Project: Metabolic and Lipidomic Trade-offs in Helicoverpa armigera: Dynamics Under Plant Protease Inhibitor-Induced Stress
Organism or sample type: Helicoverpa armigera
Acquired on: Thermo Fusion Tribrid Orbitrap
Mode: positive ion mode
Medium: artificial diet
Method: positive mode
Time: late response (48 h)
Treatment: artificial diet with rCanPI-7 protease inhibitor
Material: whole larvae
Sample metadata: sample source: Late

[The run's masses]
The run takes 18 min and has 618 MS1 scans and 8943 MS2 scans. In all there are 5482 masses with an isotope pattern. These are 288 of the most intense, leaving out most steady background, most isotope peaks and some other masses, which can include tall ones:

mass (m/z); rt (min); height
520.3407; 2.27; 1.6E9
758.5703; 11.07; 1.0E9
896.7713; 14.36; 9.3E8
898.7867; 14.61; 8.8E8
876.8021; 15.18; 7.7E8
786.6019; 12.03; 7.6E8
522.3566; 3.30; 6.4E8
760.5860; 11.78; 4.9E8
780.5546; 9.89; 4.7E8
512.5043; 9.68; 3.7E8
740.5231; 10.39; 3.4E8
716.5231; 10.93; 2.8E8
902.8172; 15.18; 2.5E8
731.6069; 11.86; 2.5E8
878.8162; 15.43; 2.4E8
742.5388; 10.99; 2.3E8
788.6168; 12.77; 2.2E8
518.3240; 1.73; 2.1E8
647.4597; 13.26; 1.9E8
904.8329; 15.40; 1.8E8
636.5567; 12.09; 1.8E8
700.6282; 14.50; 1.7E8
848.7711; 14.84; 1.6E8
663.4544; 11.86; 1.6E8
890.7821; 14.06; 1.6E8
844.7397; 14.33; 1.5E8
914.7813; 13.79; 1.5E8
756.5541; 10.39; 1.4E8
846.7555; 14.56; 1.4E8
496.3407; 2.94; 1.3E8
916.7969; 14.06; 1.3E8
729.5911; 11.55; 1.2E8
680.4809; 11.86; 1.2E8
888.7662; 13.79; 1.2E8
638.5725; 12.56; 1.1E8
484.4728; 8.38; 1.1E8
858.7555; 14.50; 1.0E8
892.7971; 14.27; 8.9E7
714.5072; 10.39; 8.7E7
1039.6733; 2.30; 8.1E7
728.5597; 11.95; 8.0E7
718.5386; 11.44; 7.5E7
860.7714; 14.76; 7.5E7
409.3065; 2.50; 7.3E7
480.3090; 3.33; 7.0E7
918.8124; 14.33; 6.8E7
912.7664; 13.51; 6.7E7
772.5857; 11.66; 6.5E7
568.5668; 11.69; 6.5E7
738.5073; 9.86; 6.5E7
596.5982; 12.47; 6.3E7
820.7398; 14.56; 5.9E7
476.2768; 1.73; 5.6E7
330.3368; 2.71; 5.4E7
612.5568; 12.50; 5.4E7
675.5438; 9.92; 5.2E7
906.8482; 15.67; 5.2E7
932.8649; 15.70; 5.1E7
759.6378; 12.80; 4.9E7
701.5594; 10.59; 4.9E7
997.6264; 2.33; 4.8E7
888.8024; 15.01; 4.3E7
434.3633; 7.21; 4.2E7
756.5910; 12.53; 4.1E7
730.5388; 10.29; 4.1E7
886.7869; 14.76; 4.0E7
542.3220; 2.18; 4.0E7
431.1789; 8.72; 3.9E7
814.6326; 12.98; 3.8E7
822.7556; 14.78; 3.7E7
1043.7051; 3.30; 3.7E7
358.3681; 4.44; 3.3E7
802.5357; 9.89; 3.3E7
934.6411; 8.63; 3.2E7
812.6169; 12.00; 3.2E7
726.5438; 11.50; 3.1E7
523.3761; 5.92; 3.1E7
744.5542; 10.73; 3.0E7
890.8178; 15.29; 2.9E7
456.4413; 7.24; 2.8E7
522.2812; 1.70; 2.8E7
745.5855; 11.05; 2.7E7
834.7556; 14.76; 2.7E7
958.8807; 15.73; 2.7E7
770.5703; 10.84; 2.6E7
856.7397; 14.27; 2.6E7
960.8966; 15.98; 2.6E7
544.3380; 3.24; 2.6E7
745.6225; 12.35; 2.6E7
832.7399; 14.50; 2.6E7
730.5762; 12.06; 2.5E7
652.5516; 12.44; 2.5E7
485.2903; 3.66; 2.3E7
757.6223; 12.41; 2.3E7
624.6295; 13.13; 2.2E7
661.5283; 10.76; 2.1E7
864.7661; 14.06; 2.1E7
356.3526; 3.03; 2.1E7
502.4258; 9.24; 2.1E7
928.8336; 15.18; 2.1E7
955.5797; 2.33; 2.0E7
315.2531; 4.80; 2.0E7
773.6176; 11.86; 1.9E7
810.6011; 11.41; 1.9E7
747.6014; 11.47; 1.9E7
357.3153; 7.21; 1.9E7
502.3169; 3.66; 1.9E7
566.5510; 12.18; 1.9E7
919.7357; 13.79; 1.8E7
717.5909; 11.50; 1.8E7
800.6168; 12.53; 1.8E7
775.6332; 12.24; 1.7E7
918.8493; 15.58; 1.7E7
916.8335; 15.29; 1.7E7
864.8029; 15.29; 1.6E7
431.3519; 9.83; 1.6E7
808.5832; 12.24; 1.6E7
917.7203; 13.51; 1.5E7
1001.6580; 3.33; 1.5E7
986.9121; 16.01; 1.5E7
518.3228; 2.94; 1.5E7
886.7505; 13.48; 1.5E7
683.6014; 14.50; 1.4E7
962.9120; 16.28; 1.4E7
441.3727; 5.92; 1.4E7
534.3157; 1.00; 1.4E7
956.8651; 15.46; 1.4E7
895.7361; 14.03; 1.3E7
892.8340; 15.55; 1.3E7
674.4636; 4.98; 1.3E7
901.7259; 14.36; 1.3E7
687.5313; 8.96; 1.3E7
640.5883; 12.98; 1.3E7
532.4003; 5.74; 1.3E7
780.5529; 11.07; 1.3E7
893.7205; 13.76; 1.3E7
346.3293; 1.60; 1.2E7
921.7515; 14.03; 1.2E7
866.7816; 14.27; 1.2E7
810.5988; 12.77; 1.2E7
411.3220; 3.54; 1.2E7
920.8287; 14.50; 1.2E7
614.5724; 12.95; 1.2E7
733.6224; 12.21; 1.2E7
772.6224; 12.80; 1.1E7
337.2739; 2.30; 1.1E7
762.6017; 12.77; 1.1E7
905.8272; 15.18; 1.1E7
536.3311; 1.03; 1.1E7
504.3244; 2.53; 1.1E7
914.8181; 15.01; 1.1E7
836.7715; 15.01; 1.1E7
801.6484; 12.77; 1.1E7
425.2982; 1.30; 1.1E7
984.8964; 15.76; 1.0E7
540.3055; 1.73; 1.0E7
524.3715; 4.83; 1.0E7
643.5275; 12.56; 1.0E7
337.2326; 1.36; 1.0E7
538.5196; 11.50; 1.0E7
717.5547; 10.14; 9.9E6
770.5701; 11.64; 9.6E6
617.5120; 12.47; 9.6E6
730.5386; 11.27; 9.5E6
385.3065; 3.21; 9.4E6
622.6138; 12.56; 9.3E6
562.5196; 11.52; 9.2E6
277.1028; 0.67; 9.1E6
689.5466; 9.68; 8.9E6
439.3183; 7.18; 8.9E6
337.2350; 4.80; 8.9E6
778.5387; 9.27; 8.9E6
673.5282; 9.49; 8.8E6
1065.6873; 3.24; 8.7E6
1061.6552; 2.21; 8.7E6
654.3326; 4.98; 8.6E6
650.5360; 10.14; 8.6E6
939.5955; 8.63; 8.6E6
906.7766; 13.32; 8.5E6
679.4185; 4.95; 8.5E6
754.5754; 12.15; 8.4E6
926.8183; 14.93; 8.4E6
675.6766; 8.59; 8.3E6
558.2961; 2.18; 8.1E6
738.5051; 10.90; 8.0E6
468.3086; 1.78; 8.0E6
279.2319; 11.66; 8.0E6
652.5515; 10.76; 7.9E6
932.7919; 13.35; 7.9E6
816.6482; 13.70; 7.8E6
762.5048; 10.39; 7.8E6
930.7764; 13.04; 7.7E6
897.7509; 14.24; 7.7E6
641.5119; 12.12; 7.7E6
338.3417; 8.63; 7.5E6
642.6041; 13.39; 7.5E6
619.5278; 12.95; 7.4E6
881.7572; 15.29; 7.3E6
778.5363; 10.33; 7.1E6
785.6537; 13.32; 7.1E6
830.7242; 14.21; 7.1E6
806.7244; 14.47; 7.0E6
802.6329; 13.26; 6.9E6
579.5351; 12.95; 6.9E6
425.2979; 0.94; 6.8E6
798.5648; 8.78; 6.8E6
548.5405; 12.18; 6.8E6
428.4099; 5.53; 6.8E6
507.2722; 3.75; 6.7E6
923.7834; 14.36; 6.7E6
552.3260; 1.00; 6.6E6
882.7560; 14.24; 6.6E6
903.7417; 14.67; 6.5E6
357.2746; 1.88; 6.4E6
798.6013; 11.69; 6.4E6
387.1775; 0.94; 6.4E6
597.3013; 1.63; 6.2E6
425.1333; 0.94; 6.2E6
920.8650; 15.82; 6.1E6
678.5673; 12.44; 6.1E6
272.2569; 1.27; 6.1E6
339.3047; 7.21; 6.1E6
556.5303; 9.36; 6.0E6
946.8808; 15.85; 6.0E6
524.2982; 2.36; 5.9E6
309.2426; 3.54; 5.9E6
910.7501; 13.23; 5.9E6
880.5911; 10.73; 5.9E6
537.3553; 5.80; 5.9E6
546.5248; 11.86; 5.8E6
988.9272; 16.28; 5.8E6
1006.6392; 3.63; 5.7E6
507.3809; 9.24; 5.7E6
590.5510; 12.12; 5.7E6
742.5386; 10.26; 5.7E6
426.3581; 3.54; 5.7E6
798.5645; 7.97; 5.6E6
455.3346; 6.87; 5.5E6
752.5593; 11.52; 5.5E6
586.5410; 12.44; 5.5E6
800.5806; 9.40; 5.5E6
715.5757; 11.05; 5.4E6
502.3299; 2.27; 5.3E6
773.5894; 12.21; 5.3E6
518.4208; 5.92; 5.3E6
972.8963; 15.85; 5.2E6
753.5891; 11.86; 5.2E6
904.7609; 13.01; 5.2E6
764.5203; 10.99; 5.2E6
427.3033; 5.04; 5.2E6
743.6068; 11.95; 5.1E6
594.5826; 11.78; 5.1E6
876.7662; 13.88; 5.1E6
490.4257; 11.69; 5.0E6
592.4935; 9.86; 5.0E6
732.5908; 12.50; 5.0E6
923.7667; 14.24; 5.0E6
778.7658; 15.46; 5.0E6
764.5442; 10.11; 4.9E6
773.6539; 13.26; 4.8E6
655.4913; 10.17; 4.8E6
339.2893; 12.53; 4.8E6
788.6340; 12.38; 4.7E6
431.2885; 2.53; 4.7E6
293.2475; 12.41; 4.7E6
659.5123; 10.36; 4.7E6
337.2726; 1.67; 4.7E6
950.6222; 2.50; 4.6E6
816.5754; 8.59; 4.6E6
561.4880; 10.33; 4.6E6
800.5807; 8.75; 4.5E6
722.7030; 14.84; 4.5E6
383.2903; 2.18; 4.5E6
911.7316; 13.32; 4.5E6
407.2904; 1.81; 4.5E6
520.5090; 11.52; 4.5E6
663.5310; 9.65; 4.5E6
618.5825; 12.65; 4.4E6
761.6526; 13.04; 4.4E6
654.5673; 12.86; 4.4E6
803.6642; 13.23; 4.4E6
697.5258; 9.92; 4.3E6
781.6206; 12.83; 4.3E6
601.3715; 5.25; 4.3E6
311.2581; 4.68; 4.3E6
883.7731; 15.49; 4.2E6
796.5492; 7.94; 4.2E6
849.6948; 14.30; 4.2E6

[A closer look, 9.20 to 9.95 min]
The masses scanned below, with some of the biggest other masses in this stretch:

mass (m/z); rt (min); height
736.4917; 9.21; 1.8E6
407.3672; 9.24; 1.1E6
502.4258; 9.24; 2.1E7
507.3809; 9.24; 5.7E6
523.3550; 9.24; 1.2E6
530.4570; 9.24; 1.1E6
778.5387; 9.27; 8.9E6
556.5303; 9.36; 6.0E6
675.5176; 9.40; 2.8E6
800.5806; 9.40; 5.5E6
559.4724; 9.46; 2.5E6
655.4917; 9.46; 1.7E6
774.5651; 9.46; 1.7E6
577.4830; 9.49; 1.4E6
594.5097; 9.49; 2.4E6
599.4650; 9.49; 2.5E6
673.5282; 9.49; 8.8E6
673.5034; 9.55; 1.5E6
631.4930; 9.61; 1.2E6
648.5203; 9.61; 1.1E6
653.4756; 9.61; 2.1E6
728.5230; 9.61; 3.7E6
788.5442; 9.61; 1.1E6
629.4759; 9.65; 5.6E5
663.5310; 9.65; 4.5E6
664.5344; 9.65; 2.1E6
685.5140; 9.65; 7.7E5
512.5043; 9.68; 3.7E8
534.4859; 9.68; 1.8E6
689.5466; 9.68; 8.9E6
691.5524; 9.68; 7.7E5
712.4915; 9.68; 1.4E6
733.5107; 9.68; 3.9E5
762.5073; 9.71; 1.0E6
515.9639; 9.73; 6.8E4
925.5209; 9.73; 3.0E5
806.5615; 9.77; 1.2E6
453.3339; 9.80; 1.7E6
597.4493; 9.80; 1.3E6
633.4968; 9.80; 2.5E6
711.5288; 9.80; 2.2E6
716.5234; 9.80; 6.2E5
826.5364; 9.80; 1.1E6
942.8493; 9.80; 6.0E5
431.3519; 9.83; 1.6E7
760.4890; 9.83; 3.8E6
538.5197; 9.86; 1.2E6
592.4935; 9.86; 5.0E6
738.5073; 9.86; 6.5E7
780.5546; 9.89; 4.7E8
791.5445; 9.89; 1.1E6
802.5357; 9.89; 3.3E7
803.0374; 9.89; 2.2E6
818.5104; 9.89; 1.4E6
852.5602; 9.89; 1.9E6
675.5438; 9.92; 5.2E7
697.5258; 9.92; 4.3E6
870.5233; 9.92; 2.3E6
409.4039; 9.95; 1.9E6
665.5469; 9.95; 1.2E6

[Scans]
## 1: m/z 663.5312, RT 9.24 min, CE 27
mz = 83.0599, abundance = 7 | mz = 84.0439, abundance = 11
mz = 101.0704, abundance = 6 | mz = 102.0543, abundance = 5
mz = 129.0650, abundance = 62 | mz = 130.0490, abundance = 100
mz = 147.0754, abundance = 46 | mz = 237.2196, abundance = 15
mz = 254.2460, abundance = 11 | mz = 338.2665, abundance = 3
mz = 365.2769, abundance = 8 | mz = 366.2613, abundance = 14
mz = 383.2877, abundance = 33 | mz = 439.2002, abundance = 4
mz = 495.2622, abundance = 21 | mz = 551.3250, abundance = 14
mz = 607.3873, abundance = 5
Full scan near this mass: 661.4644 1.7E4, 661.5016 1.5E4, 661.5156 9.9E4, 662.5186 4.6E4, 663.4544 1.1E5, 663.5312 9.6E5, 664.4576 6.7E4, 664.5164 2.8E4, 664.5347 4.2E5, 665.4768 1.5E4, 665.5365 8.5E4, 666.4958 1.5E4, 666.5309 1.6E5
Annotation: Ion C39H71N2O6+, likely [M+H]+ of C39H70N2O6; structure open. Estimated probability 0.94.
Peak assignments:
m/z 383.2877 C21H39N2O4+
m/z 366.2613 C21H36NO4+
m/z 365.2769 C21H37N2O3+
m/z 254.2460 C16H32NO+
m/z 237.2196 C16H29O+
m/z 147.0754 C5H11N2O3+
m/z 130.0490 C5H8NO3+
m/z 129.0650 C5H9N2O2+
m/z 102.0543 C4H8NO2+
m/z 101.0704 C4H9N2O+
m/z 84.0439 C4H6NO+
m/z 83.0599 C4H7N2+
Candidates for C39H70N2O6 [M+H]+, with the chance of each:
CCCCCC=CCC=CCCCCCCCC(=O)OC(CCCCCCCC)CCCCCCC(=O)NC(CCC(N)=O)C(=O)O (in silico), p=21%
something else, p=79%

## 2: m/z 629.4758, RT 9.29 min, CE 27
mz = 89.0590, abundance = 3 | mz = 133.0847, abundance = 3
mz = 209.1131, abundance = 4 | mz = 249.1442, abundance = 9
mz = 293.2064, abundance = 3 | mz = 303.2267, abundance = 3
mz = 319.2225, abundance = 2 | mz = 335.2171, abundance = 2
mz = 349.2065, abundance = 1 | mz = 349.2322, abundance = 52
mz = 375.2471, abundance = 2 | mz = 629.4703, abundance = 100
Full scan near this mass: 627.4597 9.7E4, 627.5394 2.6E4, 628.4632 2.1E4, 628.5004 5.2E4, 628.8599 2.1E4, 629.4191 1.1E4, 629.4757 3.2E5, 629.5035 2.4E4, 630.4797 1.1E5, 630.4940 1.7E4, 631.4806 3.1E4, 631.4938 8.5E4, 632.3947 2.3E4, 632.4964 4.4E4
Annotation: Ion C37H66NaO6+, likely [M+Na]+ of C37H66O6; structure open. This ion alone may not settle the call. Estimated probability 0.76.
Peak assignments:
m/z 629.4703 C37H66NaO6+ precursor
m/z 349.2322 C19H34NaO4+
m/z 303.2267 C18H32NaO2+
m/z 293.2064 C16H30NaO3+
m/z 249.1442 C13H22NaO3+
m/z 209.1131 C10H18NaO3+

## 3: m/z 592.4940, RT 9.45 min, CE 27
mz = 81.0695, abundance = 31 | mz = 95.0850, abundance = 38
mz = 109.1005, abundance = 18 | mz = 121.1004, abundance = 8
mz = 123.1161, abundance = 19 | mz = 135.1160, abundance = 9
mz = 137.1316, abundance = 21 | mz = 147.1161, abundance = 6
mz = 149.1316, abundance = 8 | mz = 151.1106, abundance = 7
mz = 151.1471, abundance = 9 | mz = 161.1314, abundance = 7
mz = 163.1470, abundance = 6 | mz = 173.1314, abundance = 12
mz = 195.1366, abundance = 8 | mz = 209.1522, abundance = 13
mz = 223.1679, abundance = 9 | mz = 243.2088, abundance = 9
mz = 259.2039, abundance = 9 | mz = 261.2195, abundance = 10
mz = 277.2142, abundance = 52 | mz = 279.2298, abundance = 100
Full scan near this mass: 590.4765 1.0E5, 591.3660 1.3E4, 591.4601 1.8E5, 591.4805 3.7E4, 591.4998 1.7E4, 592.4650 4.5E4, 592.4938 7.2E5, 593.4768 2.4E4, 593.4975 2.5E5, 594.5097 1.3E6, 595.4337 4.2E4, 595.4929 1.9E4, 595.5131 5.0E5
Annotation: Ion C36H66NO5+, likely [M+NH4]+ of C36H62O5; structure open. Estimated probability 0.85.
Peak assignments:
m/z 279.2298 C18H31O2+
m/z 277.2142 C18H29O2+
m/z 261.2195 C18H29O+
m/z 259.2039 C18H27O+
m/z 243.2088 C18H27+
m/z 223.1679 C14H23O2+
m/z 209.1522 C13H21O2+
m/z 195.1366 C12H19O2+
m/z 173.1314 C13H17+
m/z 163.1470 C12H19+
m/z 161.1314 C12H17+
m/z 151.1471 C11H19+
m/z 151.1106 C10H15O+
m/z 149.1316 C11H17+
m/z 147.1161 C11H15+
m/z 137.1316 C10H17+
m/z 135.1160 C10H15+
m/z 123.1161 C9H15+
m/z 121.1004 C9H13+
m/z 109.1005 C8H13+
m/z 95.0850 C7H11+
m/z 81.0695 C6H9+

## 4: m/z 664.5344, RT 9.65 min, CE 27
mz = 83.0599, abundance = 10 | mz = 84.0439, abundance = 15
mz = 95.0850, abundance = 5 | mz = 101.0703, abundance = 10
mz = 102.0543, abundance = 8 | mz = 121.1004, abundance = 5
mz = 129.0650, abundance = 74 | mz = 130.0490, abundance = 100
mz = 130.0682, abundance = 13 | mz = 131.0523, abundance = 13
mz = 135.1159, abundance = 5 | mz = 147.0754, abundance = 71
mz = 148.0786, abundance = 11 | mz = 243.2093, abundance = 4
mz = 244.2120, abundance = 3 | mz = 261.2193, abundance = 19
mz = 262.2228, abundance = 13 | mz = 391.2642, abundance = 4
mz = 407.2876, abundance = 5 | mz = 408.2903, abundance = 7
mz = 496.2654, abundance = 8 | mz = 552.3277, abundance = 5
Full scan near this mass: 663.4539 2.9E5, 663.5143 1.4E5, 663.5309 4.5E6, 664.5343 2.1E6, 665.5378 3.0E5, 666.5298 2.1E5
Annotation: Ion C39H71N2O6+, likely [M+H]+ of C39H70N2O6; structure open. The selected precursor is its M+1 isotope peak. Estimated probability 0.86.

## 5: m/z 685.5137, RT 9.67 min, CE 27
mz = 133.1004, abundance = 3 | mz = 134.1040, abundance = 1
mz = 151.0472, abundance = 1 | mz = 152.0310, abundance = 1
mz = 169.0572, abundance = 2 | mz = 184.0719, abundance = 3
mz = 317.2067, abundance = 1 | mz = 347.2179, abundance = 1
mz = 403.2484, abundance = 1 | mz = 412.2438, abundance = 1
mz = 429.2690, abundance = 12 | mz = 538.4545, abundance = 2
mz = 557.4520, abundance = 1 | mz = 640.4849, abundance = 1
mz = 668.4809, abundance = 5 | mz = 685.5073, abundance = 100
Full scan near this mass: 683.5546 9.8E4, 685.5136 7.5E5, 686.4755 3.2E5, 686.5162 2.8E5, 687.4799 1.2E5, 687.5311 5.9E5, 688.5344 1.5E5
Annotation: This mass peaks at the same time as that of scan 1, and together they fit one molecule, C39H70N2O6, as [M+H]+ there and [M+Na]+ here. The ion is then C39H70N2NaO6+.
Peak assignments:
m/z 685.5073 C39H70N2NaO6+ precursor
m/z 668.4809 C39H67NNaO6+ (NH3 lost)
m/z 640.4849 C38H67NNaO5+ (CH3NO lost)
m/z 538.4545 C34H61NNaO2+
m/z 429.2690 C23H38N2NaO4+
m/z 412.2438 C23H35NNaO4+
m/z 347.2179 C19H32NaO4+
m/z 317.2067 C18H30NaO3+
m/z 184.0719 C10H11NNaO+
m/z 169.0572 C5H10N2NaO3+
m/z 152.0310 C5H7NNaO3+
m/z 151.0472 C5H8N2NaO2+
m/z 133.1004 C10H13+
Candidates for C39H70N2O6 [M+Na]+, with the chance of each:
CCCCCC=CCC=CC(CCCCCCC(=O)NC(CCC(N)=O)C(=O)O)OC(=O)CCCCCCCCCCCCCCC (in silico), p=11%
something else, p=89%

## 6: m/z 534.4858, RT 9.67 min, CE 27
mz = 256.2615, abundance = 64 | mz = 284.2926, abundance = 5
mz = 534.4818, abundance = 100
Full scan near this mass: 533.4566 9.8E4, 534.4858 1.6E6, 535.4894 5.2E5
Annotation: Ion formula C32H65NNaO3+; adduct and structure open. This ion alone may not settle the call. Estimated probability 0.93.
Peak assignments:
m/z 534.4818 C32H65NNaO3+ precursor
m/z 284.2926 C18H38NO+
m/z 256.2615 C16H34NO+

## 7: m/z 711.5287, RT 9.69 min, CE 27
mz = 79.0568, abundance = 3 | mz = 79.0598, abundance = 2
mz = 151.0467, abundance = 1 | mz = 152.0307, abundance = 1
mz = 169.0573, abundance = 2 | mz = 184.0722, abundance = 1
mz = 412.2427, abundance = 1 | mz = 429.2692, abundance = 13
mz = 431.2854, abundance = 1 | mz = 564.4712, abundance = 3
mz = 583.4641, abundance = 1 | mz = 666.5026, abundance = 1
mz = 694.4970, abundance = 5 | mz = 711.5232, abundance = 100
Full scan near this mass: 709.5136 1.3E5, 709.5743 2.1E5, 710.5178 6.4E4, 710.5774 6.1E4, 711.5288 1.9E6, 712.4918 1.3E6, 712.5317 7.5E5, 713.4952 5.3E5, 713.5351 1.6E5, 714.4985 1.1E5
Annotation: Ion C41H72N2NaO6+, likely [M+Na]+ of C41H72N2O6; structure open. Estimated probability 0.90.
Peak assignments:
m/z 711.5232 C41H72N2NaO6+ precursor
m/z 694.4970 C41H69NNaO6+ (NH3 lost)
m/z 564.4712 C36H63NNaO2+
m/z 431.2854 C23H40N2NaO4+
m/z 429.2692 C23H38N2NaO4+
m/z 412.2427 C23H35NNaO4+
m/z 169.0573 C5H10N2NaO3+
m/z 152.0307 C5H7NNaO3+
m/z 151.0467 C5H8N2NaO2+
Candidates for C41H72N2O6 [M+Na]+, with the chance of each:
CCCCCC=CCC=CC(CCCCCCC(=O)NC(CCC(N)=O)C(=O)O)OC(=O)CCCCCCCC=CCCCCCCCC (in silico), p=18%
CCCCCCCCC=CCCCCCCCC(=O)OC(C)CCCC=CCC=CCCCCCCCC(=O)NC(CCC(N)=O)C(=O)O (in silico), p=4%
something else, p=78%

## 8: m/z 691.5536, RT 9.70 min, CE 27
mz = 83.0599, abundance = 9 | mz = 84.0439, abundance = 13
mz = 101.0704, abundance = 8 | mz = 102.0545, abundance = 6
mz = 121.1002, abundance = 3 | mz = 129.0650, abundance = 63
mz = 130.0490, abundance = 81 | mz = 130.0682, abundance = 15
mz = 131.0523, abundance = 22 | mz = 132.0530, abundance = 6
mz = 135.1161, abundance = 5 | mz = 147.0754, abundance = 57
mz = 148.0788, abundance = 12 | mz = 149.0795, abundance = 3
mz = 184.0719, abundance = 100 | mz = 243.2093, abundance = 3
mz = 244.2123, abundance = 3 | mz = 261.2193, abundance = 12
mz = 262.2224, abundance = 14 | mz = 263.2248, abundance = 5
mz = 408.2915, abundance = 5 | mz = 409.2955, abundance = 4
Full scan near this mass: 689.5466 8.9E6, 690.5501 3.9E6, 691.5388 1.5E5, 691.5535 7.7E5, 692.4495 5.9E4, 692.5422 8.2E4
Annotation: Low-mass fragments fit 147.0754 C5H11N2O3+, 130.0490 C5H8NO3+, 129.0650 C5H9N2O2+, 102.0545 C4H8NO2+, 101.0704 C4H9N2O+, 84.0439 C4H6NO+, 83.0599 C4H7N2+.

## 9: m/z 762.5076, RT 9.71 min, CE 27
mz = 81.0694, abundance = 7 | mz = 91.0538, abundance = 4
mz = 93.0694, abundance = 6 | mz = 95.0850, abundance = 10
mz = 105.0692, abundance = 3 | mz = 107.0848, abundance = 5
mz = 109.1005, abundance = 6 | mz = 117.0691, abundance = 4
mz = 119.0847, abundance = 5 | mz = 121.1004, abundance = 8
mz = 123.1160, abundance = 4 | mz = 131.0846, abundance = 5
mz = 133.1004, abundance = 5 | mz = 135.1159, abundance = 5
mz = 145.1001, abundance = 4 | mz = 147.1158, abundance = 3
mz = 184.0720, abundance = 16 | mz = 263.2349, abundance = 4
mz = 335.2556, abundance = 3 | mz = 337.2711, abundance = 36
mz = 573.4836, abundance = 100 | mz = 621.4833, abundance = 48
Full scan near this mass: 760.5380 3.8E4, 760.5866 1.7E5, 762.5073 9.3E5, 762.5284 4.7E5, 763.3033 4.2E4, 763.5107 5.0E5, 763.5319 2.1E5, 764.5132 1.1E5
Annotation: Ion formula C43H73NO8P+; adduct and structure open. Estimated probability 0.99.
Peak assignments:
m/z 621.4833 C41H65O4+
m/z 573.4836 C37H65O4+
m/z 337.2711 C21H37O3+
m/z 184.0720 C5H15NO4P+
m/z 135.1159 C10H15+
m/z 133.1004 C10H13+
m/z 131.0846 C10H11+
m/z 121.1004 C9H13+
m/z 119.0847 C9H11+
m/z 109.1005 C8H13+
m/z 107.0848 C8H11+
m/z 95.0850 C7H11+
m/z 93.0694 C7H9+
m/z 81.0694 C6H9+

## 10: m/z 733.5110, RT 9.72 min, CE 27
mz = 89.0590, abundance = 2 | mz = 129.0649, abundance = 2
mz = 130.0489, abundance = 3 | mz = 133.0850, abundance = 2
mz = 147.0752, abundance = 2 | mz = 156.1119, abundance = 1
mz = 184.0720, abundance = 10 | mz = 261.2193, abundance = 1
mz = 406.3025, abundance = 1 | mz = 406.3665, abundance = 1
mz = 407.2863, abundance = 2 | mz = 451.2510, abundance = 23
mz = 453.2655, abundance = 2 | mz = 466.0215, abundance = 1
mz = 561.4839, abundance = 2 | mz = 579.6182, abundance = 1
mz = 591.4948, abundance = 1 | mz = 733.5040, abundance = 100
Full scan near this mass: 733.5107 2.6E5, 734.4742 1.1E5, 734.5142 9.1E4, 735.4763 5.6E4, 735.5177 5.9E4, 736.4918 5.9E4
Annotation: Low-mass fragments fit 156.1119 C7H14N3O+, 147.0752 C5H11N2O3+, 133.0850 C6H13O3+, 130.0489 C5H8NO3+, 129.0649 C5H9N2O2+, 89.0590 C4H9O2+.

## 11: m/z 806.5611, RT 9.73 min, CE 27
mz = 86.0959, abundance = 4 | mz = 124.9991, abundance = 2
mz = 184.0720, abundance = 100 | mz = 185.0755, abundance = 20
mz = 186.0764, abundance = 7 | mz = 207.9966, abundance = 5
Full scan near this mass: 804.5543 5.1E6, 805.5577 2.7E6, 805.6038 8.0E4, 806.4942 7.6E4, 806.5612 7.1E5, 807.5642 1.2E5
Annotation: Likely the lipid PC 38:7 (C46H78NO8P, [M+H]+). The selected precursor is its M+2 isotope peak. Estimated probability 0.87.

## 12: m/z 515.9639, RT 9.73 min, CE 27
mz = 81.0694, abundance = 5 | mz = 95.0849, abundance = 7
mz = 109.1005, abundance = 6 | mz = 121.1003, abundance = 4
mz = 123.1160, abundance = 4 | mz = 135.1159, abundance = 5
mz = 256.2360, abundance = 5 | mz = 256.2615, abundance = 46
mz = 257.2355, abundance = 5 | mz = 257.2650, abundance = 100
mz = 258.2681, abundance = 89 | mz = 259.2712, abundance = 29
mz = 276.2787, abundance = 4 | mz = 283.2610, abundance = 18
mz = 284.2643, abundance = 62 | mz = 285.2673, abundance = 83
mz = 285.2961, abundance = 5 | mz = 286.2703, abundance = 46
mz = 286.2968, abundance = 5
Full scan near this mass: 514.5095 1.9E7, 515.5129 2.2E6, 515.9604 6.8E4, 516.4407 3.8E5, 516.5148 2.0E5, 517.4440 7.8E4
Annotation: Low-mass fragments fit 109.1005 C8H13+, 95.0849 C7H11+. The spectrum may be mixed.

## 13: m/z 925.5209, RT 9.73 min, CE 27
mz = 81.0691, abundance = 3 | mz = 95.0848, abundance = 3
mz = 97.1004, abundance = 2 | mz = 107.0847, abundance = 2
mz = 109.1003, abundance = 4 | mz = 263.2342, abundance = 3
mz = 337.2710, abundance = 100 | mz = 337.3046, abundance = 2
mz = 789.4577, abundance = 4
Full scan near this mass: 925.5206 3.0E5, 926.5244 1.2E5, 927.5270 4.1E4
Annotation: [M+H]+ of C45H82O15P2; probably DLCL 36:4, CCCCCC=CC=CCCCCCCCCC(=O)OCC(O)COP(=O)(O)OCC(O)COP(=O)(O)OCC(O)COC(=O)CCCCCCCCC=CC=CCCCCC or a near isomer. Estimated probability 0.73.
Peak assignments:
m/z 337.2710 C21H37O3+
m/z 109.1003 C8H13+
Candidates for C45H82O15P2 [M+H]+, with the chance of each:
DLCL 36:4, CCCCCC=CC=CCCCCCCCCC(=O)OCC(O)COP(=O)(O)OCC(O)COP(=O)(O)OCC(O)COC(=O)CCCCCCCCC=CC=CCCCCC, p=39%
something else, p=61%

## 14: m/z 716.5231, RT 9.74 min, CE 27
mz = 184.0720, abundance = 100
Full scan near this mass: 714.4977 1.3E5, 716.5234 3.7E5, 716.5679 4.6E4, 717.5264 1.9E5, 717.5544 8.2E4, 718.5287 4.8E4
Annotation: Ion formula C39H75NO8P+; adduct and structure open. Estimated probability 0.97.
Peak assignments:
m/z 184.0720 C5H15NO4P+

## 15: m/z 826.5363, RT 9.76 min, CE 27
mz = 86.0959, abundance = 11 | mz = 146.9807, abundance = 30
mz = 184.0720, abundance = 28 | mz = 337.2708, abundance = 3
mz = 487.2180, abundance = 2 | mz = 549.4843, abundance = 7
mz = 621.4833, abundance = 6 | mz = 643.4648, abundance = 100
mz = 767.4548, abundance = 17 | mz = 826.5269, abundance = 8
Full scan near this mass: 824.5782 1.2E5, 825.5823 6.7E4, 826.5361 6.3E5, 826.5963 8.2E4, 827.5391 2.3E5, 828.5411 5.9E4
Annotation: Ion C46H78NNaO8P+, likely [M+Na]+ of C46H78NO8P; structure open. Estimated probability 0.98.
Peak assignments:
m/z 826.5269 C46H78NNaO8P+ precursor
m/z 767.4548 C43H69NaO8P+ (C3H9N lost)
m/z 146.9807 C2H5NaO4P+
m/z 86.0959 C5H12N+

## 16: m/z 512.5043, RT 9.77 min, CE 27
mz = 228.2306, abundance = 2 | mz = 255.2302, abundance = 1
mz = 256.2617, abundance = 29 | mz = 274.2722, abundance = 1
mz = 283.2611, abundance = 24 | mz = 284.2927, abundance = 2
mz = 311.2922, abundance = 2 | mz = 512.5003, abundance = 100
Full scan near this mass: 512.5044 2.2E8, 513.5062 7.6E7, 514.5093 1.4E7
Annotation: Ion formula C32H66NO3+; adduct and structure open. Estimated probability 0.99.
Peak assignments:
m/z 512.5003 C32H66NO3+ precursor
m/z 311.2922 C20H39O2+
m/z 284.2927 C18H38NO+
m/z 283.2611 C18H35O2+
m/z 256.2617 C16H34NO+
m/z 255.2302 C16H31O2+
m/z 228.2306 C14H30NO+

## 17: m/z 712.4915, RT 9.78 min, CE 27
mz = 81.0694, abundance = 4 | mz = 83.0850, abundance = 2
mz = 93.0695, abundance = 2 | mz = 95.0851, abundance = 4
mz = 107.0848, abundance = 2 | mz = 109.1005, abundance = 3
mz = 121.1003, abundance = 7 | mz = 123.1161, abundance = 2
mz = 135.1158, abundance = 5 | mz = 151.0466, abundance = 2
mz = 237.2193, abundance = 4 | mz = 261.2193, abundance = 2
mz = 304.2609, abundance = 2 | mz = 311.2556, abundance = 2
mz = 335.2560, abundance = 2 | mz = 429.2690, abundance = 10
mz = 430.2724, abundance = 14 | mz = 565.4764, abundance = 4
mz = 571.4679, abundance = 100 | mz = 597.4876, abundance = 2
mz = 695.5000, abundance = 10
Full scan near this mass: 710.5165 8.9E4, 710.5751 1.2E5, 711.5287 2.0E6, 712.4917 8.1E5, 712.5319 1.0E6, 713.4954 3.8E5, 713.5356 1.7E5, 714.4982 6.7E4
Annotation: Ion formula C39H71NO8P+; adduct and structure open. Estimated probability 0.98. Class: Glycerophospholipids.
Peak assignments:
m/z 571.4679 C37H63O4+
m/z 135.1158 C10H15+
m/z 121.1003 C9H13+
m/z 95.0851 C7H11+
m/z 81.0694 C6H9+

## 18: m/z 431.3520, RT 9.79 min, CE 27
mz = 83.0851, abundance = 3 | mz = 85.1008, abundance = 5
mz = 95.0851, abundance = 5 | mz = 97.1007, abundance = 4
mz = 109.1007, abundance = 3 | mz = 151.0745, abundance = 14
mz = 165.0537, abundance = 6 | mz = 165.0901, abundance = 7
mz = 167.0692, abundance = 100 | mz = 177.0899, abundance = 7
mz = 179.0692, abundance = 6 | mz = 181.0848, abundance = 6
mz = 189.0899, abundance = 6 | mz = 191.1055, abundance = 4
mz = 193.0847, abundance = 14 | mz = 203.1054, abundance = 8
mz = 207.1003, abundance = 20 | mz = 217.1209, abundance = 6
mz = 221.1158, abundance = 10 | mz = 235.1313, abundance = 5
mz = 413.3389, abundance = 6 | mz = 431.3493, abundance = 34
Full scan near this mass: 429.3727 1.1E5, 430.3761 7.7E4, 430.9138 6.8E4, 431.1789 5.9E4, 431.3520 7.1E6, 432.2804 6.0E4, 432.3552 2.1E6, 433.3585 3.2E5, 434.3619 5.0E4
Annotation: Ion C28H47O3+, likely [M+H]+ of C28H46O3; structure open. Estimated probability 0.76.
Peak assignments:
m/z 431.3493 C28H47O3+ precursor
m/z 413.3389 C28H45O2+ (H2O lost)
m/z 235.1313 C14H19O3+
m/z 221.1158 C13H17O3+
m/z 217.1209 C14H17O2+
m/z 207.1003 C12H15O3+
m/z 203.1054 C13H15O2+
m/z 193.0847 C11H13O3+
m/z 189.0899 C12H13O2+
m/z 181.0848 C10H13O3+
m/z 179.0692 C10H11O3+
m/z 177.0899 C11H13O2+
m/z 167.0692 C9H11O3+
m/z 165.0901 C10H13O2+
m/z 165.0537 C9H9O3+
m/z 151.0745 C9H11O2+
m/z 95.0851 C7H11+
m/z 85.1008 C6H13+
Candidates for C28H46O3 [M+H]+, with the chance of each:
CC(=CCC1=C(O)C(C)=C(C)C(=O)C1=O)CCCC(C)CCCC(C)CCCC(C)C, p=25%
CC1=C(C)C2=C(CCC(C)(CCCC(C)CCCC(C)CCCC(C)C)O2)C(=O)C1=O, p=19%
2-hexadecyl-2,7,8-trimethyl-3,4-dihydrochromene-5,6-dione, CCCCCCCCCCCCCCCCC1(C)CCC2=C(O1)C(C)=C(C)C(=O)C2=O, p=3%
something else, p=53%

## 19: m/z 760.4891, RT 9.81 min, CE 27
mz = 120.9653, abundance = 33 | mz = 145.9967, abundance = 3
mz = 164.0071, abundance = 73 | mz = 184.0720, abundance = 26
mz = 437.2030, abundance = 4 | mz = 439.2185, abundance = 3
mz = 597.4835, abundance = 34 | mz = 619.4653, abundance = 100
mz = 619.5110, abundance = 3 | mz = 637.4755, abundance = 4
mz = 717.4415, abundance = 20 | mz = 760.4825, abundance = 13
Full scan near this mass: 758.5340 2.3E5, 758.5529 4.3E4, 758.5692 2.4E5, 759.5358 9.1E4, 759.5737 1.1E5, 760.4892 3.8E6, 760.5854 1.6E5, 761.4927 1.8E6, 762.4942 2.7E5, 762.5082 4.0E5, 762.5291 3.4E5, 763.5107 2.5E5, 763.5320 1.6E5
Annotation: Comes out with scan 14, and together they fit one molecule, C39H74NO8P, as [M+H]+ there and [M+2Na-H]+ here. Going by this scan only: Ion formula C41H72NNaO8P+; adduct and structure open. Estimated probability 0.99. Class: Glycerophospholipids.
Peak assignments:
m/z 760.4825 C41H72NNaO8P+ precursor
m/z 717.4415 C39H67NaO8P+ (C2H5N lost)
m/z 619.4653 C39H64NaO4+
m/z 164.0071 C2H8NNaO4P+

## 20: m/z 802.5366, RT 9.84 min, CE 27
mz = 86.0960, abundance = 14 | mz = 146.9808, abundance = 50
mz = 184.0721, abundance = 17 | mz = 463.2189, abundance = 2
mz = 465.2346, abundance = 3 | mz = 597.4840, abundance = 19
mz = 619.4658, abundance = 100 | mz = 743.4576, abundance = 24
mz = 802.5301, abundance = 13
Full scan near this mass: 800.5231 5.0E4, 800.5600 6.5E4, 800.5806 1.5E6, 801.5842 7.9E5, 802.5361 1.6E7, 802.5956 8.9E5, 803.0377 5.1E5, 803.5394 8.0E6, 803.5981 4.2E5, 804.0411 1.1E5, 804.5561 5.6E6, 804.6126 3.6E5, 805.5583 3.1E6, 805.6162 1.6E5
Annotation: Ion C44H78NNaO8P+, likely [M+Na]+ of C44H78NO8P; structure open. Estimated probability 0.97.
Peak assignments:
m/z 802.5301 C44H78NNaO8P+ precursor
m/z 743.4576 C41H69NaO8P+ (C3H9N lost)
m/z 146.9808 C2H5NaO4P+
m/z 86.0960 C5H12N+

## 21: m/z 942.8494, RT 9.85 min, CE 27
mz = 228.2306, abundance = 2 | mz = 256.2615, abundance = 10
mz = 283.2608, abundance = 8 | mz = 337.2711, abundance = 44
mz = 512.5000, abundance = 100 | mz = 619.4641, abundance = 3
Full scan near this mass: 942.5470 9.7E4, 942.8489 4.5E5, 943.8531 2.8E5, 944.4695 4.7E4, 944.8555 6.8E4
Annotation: Ion formula C60H112NO6+; adduct and structure open. Estimated probability 0.95.
Peak assignments:
m/z 512.5000 C32H66NO3+
m/z 337.2711 C21H37O3+
m/z 283.2608 C18H35O2+
m/z 256.2615 C16H34NO+

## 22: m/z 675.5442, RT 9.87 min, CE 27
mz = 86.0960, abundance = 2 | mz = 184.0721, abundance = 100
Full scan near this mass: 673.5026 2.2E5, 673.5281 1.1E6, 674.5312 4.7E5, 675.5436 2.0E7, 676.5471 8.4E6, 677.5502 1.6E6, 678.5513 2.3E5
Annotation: Ion C37H76N2O6P+, likely [M+H]+ of C37H75N2O6P; structure open. Estimated probability 0.96.
Peak assignments:
m/z 184.0721 C5H15NO4P+

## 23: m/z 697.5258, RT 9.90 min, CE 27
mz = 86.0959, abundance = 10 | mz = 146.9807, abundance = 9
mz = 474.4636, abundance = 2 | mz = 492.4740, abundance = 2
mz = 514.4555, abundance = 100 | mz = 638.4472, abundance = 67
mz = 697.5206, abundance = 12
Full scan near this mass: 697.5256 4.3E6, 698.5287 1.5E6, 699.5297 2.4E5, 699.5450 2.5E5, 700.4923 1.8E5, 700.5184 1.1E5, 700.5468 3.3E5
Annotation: Appears at about the same time as scan 22, and together they fit one molecule, C37H75N2O6P, as [M+H]+ there and [M+Na]+ here. Lipid SM 32:1;O2 (C37H75N2O6P, [M+Na]+); chains and positions are not fixed. Estimated probability 0.97.
Peak assignments:
m/z 697.5206 C37H75N2NaO6P+ precursor
m/z 638.4472 C34H66NNaO6P+ (C3H9N lost)
m/z 514.4555 C32H61NNaO2+
m/z 146.9807 C2H5NaO4P+
m/z 86.0959 C5H12N+

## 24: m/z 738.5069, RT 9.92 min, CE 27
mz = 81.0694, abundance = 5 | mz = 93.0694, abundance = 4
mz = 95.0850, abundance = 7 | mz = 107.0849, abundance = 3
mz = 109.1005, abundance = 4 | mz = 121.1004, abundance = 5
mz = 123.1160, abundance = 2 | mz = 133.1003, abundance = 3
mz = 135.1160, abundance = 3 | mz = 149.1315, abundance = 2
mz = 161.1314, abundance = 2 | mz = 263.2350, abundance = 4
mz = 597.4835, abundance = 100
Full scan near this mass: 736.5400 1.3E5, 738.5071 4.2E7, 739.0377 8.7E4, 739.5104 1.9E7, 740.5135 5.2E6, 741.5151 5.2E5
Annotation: Appears at about the same time as scan 14, and together they fit one molecule, C39H74NO8P, as [M+H]+ there and [M+Na]+ here. Going by this scan only: phosphatidylethanolamine; PE 36:5; C41H72NO8P; [M+H]+. Sum composition; the individual chains are not resolved.
Peak assignments:
m/z 597.4835 C39H65O4+
m/z 121.1004 C9H13+
m/z 95.0850 C7H11+
m/z 81.0694 C6H9+

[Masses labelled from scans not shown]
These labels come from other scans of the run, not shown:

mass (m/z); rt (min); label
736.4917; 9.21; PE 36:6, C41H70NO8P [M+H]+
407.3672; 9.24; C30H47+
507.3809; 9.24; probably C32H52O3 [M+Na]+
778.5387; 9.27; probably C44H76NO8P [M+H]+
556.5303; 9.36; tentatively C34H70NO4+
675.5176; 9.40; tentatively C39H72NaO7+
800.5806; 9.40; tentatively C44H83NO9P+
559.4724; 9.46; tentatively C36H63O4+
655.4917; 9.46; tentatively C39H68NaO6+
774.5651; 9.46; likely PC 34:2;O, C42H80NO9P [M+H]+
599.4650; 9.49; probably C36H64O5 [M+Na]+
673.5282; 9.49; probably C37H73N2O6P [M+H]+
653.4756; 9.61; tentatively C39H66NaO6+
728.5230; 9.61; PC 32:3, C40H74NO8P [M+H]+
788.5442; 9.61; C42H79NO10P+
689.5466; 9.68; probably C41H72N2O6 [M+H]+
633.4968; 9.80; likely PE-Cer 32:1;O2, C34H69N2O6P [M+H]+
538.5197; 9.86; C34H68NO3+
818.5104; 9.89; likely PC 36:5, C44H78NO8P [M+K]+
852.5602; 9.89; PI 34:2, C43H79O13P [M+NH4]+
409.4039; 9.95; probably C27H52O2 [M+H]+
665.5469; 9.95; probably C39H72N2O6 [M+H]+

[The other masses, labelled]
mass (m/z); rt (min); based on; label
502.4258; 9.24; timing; probably [M+NH4]+ of the molecule that gives 507.3809 (C32H52O3)
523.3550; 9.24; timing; probably [M+K]+ of the molecule that gives 507.3809 (C32H52O3)
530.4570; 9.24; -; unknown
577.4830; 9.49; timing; probably [M+H]+ of the molecule that gives 599.4650 (C36H64O5)
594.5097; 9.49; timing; probably [M+NH4]+ of the molecule that gives 599.4650 (C36H64O5)
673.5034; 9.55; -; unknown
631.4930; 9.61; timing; probably [M+H]+ of the molecule that gives 653.4756 (tentatively C39H66O6)
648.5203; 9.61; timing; probably [M+NH4]+ of the molecule that gives 653.4756 (tentatively C39H66O6)
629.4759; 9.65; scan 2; probably C37H66O6 [M+Na]+
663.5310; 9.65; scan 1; probably C39H70N2O6 [M+H]+
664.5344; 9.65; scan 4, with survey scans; probably an isotope peak of 663.5310
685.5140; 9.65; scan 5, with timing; probably [M+Na]+ of the molecule that gives 663.5310 (C39H70N2O6)
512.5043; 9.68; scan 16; C32H66NO3+
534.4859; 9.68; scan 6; probably C32H65NNaO3+
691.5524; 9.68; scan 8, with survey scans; probably an isotope peak of 689.5466
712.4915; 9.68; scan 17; C39H71NO8P+
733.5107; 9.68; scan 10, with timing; probably [M+2Na-H]+ of the molecule that gives 689.5466 (C41H72N2O6)
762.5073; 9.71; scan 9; C43H73NO8P+
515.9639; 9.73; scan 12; unknown
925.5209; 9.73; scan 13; likely DLCL 36:4 or an isomer, C45H82O15P2 [M+H]+
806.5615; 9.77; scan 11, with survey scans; probably an isotope peak of 804.5544
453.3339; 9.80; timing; probably [M+Na]+ of the molecule that gives 431.3519 (C28H46O3)
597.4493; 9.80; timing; probably [M+Na]+ of the molecule that gives 592.4935 (C36H62O5)
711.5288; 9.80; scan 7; probably C41H72N2O6 [M+Na]+
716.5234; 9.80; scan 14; C39H75NO8P+
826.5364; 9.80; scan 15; probably C46H78NO8P [M+Na]+
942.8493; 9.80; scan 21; C60H112NO6+
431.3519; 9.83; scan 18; probably C28H46O3 [M+H]+
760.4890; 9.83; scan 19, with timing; probably [M+Na]+ of the molecule that gives 738.5073 (PE 36:5)
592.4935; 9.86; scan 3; probably C36H62O5 [M+NH4]+
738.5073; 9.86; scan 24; PE 36:5, C41H72NO8P [M+H]+
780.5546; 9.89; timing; probably [M+H]+ of the molecule that gives 818.5104 (likely PC 36:5)
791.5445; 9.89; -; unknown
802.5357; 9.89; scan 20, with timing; probably [M+Na]+ of the molecule that gives 818.5104 (likely PC 36:5)
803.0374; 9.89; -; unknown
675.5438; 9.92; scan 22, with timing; probably [M+H]+ of the molecule that gives 697.5258 (SM 32:1;O2)
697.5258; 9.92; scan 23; SM 32:1;O2, C37H75N2O6P [M+Na]+
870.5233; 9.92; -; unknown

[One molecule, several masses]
- At 9.24 min, 3 masses probably come from one molecule, C32H52O3: 507.3809 [M+Na]+, 502.4258 [M+NH4]+ and 523.3550 [M+K]+.
- At 9.49 min, 3 masses probably come from one molecule, C36H64O5: 599.4650 [M+Na]+, 577.4830 [M+H]+ and 594.5097 [M+NH4]+.
- At 9.61 min, 3 masses probably come from one molecule, C39H66O6: 653.4756 [M+Na]+, 631.4930 [M+H]+ and 648.5203 [M+NH4]+.
- At 9.65 min, 2 masses probably come from one molecule, C39H70N2O6: 663.5310 [M+H]+ and 685.5140 [M+Na]+.
- At 9.68 min, 2 masses probably come from one molecule, C41H72N2O6: 689.5466 [M+H]+ and 733.5107 [M+2Na-H]+.
- At 9.83 min, 2 masses probably come from one molecule, C28H46O3: 431.3519 [M+H]+ and 453.3339 [M+Na]+.
- At 9.86 min, 2 masses probably come from one molecule, PE 36:5 (C41H72NO8P): 738.5073 [M+H]+ and 760.4890 [M+Na]+.
- At 9.86 min, 2 masses probably come from one molecule, C36H62O5: 592.4935 [M+NH4]+ and 597.4493 [M+Na]+.
- At 9.89 min, 3 masses probably come from one molecule, likely PC 36:5 (C44H78NO8P): 818.5104 [M+K]+, 780.5546 [M+H]+ and 802.5357 [M+Na]+.
- At 9.92 min, 2 masses probably come from one molecule, SM 32:1;O2 (C37H75N2O6P): 697.5258 [M+Na]+ and 675.5438 [M+H]+.